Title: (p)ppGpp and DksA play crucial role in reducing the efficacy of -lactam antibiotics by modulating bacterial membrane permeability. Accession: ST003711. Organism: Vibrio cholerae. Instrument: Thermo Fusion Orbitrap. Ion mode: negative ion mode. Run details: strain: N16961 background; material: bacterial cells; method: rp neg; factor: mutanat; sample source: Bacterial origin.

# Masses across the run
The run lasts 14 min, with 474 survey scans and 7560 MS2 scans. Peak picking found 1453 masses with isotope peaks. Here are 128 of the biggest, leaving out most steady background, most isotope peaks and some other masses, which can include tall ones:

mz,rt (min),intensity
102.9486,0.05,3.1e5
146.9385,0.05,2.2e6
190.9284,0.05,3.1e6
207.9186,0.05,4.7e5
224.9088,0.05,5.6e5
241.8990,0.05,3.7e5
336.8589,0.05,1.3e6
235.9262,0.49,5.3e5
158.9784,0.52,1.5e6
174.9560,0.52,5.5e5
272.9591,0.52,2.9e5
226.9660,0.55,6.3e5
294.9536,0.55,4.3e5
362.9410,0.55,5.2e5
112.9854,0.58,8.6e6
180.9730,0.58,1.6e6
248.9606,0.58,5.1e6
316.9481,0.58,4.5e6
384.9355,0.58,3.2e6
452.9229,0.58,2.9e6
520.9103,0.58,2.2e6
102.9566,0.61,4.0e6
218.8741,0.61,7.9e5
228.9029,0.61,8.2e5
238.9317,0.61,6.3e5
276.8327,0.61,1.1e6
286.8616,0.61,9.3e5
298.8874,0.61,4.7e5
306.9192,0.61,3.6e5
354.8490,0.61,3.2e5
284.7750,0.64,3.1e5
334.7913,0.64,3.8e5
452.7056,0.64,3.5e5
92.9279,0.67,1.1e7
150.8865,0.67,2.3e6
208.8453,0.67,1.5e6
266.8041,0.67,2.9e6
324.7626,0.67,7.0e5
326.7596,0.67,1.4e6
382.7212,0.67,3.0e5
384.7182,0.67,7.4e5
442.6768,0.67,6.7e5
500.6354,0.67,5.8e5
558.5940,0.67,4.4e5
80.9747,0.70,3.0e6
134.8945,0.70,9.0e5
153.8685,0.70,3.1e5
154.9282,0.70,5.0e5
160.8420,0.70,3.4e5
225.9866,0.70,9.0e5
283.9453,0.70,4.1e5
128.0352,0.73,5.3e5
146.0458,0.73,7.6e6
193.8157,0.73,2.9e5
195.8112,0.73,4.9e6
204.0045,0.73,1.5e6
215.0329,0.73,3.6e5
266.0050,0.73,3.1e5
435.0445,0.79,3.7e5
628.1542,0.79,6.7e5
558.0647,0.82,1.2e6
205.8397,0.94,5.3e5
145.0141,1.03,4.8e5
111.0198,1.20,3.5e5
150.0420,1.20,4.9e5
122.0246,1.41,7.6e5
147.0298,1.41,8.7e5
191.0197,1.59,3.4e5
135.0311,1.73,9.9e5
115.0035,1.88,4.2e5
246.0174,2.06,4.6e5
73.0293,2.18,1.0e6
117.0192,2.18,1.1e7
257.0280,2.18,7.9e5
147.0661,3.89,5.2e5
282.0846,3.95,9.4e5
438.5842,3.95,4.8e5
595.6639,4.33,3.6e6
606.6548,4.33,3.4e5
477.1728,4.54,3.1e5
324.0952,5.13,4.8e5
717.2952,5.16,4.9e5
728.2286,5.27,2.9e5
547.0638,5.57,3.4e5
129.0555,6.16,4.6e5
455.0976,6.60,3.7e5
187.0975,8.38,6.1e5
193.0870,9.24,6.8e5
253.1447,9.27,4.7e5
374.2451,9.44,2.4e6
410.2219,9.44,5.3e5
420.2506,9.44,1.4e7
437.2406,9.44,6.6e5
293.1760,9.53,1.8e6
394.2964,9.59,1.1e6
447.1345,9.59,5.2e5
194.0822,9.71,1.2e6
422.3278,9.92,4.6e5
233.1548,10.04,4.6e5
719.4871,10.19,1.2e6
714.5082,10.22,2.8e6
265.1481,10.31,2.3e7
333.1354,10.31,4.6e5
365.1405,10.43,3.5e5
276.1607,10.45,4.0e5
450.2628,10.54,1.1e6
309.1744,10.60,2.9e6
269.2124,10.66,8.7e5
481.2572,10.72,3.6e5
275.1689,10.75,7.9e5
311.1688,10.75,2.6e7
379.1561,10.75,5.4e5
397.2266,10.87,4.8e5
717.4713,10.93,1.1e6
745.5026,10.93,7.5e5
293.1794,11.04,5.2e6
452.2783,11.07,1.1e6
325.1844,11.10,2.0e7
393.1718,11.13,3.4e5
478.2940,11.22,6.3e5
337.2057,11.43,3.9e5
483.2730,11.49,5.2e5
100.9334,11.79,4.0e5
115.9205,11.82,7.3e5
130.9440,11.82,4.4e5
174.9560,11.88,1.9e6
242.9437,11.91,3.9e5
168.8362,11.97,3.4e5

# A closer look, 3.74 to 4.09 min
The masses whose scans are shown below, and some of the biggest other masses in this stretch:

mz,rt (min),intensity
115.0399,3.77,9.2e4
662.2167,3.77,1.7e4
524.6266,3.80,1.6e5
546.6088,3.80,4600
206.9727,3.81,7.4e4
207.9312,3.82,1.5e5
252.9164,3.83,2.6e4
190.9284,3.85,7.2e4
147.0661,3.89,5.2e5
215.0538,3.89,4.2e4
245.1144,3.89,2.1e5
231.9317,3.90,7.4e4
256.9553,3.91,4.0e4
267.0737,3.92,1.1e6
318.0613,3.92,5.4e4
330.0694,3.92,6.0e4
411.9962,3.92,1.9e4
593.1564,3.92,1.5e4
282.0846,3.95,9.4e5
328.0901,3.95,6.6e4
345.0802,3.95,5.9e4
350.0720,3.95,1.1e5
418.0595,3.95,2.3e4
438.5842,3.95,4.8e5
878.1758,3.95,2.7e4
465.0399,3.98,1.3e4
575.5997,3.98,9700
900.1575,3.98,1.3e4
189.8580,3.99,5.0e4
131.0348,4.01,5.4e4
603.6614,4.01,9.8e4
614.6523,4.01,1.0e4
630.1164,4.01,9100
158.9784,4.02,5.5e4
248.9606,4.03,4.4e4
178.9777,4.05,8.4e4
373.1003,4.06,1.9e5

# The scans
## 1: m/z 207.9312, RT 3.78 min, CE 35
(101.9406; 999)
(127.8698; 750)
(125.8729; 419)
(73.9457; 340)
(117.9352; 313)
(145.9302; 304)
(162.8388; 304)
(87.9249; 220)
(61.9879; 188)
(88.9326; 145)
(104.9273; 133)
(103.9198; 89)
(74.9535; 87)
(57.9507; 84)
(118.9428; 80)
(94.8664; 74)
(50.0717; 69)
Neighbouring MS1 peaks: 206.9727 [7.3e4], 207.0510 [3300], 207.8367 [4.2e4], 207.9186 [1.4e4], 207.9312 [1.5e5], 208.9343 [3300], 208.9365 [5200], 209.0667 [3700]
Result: Reads as inorganic or metal-containing ion.

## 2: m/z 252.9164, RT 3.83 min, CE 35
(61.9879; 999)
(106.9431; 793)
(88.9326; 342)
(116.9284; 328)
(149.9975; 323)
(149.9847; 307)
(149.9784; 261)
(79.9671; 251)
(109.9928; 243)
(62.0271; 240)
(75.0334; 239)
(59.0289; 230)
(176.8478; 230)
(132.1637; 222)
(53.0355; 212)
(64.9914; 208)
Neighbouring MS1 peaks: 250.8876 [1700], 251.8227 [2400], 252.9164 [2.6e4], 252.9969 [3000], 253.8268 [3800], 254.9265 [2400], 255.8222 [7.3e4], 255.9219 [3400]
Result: Reads as inorganic or metal-containing ion. A better scan would help confirm this.

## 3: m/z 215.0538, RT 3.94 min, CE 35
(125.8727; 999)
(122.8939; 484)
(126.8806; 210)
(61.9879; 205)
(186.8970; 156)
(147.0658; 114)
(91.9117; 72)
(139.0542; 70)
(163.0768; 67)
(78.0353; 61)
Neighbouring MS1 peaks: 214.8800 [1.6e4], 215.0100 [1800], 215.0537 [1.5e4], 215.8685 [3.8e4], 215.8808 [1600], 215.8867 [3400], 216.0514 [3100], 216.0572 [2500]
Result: The ion is C7H12NaO6-. Another ion of the same compound would help confirm this. Some main peaks are unassigned, so the spectrum may be mixed. The spectrum may be mixed.

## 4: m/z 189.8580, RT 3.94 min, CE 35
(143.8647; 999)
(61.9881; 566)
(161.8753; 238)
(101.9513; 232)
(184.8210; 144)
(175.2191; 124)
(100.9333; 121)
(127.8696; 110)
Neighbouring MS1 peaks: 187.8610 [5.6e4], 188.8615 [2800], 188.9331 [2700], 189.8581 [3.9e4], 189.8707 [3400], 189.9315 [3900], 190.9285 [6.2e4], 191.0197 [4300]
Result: Reads as inorganic or metal-containing ion.

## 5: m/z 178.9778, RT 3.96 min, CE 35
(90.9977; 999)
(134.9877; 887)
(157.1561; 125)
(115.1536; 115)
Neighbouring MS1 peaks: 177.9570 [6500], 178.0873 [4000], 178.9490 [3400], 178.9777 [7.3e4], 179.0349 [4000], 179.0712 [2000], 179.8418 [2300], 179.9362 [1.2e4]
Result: Reads as inorganic or metal-containing ion. A better scan would help confirm this.

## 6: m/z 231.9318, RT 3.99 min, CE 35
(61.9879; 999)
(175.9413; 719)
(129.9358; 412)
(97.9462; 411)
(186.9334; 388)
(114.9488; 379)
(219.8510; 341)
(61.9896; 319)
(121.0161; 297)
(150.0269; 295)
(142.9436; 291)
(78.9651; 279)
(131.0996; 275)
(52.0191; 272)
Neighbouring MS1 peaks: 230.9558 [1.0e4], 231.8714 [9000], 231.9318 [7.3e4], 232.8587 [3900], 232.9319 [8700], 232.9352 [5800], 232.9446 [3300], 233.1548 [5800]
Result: Reads as inorganic or metal-containing ion.

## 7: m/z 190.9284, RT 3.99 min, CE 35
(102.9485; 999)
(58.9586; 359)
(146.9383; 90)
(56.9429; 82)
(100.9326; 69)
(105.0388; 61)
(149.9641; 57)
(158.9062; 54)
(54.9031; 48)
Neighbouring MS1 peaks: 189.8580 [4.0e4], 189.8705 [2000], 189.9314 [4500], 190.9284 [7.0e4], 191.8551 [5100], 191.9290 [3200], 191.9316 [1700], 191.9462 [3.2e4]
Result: Reads as inorganic or metal-containing ion.

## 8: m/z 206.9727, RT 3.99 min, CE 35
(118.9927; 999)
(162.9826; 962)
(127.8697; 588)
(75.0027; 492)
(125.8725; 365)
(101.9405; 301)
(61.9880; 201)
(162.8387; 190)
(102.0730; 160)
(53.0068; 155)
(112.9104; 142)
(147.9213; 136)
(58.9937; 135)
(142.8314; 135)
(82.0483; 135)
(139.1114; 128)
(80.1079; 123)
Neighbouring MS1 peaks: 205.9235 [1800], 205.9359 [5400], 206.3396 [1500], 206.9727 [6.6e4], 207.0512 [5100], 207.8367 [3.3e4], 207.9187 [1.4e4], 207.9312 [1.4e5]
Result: Reads as inorganic or metal-containing ion.

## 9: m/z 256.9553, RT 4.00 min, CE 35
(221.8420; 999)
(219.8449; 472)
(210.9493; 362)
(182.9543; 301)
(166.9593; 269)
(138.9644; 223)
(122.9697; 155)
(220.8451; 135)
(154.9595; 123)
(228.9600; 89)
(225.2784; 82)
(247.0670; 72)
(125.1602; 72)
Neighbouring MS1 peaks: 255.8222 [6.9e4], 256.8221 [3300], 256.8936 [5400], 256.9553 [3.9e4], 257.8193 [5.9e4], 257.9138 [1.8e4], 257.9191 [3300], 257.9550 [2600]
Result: Reads as inorganic or metal-containing ion.

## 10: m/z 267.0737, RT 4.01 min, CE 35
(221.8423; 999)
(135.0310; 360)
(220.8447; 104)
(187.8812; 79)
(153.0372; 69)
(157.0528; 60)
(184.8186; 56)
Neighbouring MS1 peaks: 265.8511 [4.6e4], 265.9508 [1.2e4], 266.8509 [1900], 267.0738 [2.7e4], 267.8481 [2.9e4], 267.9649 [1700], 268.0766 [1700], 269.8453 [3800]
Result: The ion is C10H11N4O5-. Some main peaks are unassigned, so the spectrum may be mixed.

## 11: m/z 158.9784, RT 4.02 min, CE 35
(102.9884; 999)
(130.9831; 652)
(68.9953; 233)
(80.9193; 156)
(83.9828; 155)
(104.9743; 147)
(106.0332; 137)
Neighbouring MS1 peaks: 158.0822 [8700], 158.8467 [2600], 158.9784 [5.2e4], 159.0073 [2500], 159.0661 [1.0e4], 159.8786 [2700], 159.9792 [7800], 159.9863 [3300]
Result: Reads as magnesium adduct ion (MgC3H3O6-). A better scan would help confirm this.

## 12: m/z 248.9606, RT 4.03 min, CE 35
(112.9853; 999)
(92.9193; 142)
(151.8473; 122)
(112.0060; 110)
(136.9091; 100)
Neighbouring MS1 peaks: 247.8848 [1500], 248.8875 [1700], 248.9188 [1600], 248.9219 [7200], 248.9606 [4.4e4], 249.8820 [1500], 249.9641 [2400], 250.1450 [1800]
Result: Reads as inorganic or metal-containing ion. A better scan would help confirm this.

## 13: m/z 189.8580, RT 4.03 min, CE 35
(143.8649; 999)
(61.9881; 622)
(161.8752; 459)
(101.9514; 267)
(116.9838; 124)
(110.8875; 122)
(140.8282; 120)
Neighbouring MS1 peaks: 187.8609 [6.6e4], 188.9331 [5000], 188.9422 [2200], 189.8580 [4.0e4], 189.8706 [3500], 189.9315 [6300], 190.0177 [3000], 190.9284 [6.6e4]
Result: Reads as inorganic or metal-containing ion. A better scan would help confirm this.

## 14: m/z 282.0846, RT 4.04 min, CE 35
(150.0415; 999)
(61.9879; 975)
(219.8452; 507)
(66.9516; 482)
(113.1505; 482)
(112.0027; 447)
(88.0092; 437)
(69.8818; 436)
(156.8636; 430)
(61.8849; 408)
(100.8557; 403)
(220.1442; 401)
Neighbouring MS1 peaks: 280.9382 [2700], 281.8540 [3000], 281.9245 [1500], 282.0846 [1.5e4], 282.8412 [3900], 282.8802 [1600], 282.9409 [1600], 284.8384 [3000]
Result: Ion formula probably C10H12N5O5-. A better scan would help confirm this. Some main peaks are unassigned, so the spectrum may be mixed.

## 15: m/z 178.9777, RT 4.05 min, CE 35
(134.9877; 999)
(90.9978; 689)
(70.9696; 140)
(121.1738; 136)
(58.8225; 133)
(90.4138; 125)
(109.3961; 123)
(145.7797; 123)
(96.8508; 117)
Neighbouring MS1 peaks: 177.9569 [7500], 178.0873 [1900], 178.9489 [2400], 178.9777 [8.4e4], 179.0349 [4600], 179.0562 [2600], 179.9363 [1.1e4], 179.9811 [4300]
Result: Reads as inorganic or metal-containing ion. A better scan would help confirm this.

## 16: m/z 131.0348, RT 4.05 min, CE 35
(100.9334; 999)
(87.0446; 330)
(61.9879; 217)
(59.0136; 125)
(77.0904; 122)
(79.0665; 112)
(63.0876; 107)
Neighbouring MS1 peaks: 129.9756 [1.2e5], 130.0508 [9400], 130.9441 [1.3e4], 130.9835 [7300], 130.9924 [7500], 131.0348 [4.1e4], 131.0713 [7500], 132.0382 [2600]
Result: Ion formula probably C5H7O4-. Some main peaks are unassigned, so the spectrum may be mixed.

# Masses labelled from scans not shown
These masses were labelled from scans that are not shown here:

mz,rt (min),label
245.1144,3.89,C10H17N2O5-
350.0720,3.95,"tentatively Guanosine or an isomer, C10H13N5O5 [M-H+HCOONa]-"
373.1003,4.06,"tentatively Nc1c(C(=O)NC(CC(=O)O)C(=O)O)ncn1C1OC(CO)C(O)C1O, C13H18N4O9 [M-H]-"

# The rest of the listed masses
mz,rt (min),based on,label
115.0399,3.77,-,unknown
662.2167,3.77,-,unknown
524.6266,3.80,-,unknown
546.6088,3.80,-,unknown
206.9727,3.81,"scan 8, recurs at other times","probably an inorganic or metal-containing ion (perhaps background, or a peak's tail)"
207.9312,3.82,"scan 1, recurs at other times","probably an inorganic or metal-containing ion (perhaps background, or a peak's tail)"
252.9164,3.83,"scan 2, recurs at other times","probably an inorganic or metal-containing ion (perhaps background, or a peak's tail)"
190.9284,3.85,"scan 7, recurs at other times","probably an inorganic or metal-containing ion (perhaps background, or a peak's tail)"
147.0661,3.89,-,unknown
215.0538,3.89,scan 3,probably C7H12NaO6- (the spectrum may be mixed)
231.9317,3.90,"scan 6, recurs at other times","probably an inorganic or metal-containing ion (perhaps background, or a peak's tail)"
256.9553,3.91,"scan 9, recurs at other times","probably an inorganic or metal-containing ion (perhaps background, or a peak's tail)"
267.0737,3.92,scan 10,probably C10H11N4O5- (the spectrum may be mixed)
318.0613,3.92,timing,probably [M+Cl]- of the molecule that gives 350.0720 (tentatively Guanosine or an isomer)
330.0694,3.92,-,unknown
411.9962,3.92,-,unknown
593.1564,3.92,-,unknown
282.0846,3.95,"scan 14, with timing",probably [M-H]- of the molecule that gives 350.0720 (tentatively Guanosine or an isomer)
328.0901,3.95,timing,probably [M+HCOO]- of the molecule that gives 350.0720 (tentatively Guanosine or an isomer)
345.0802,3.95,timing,probably [M+NO3]- of the molecule that gives 350.0720 (tentatively Guanosine or an isomer)
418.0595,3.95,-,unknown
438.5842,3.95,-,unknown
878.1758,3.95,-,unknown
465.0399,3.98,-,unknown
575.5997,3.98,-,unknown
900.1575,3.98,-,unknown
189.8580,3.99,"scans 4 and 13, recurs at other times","probably an inorganic or metal-containing ion (perhaps background, or a peak's tail)"
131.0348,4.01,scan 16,tentatively C5H7O4- (the spectrum may be mixed)
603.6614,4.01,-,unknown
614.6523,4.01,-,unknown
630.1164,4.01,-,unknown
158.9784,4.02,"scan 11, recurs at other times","probably a magnesium adduct ion (perhaps background, or a peak's tail)"
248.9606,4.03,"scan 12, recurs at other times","probably an inorganic or metal-containing ion (perhaps background, or a peak's tail)"
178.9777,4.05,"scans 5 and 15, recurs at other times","probably an inorganic or metal-containing ion (perhaps background, or a peak's tail)"

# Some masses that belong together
- At 3.95 min, 5 masses probably come from one molecule, tentatively Guanosine or an isomer (C10H13N5O5): 350.0720 [M-H+HCOONa]-, 282.0846 [M-H]-, 328.0901 [M+HCOO]-, 318.0613 [M+Cl]- and 345.0802 [M+NO3]-.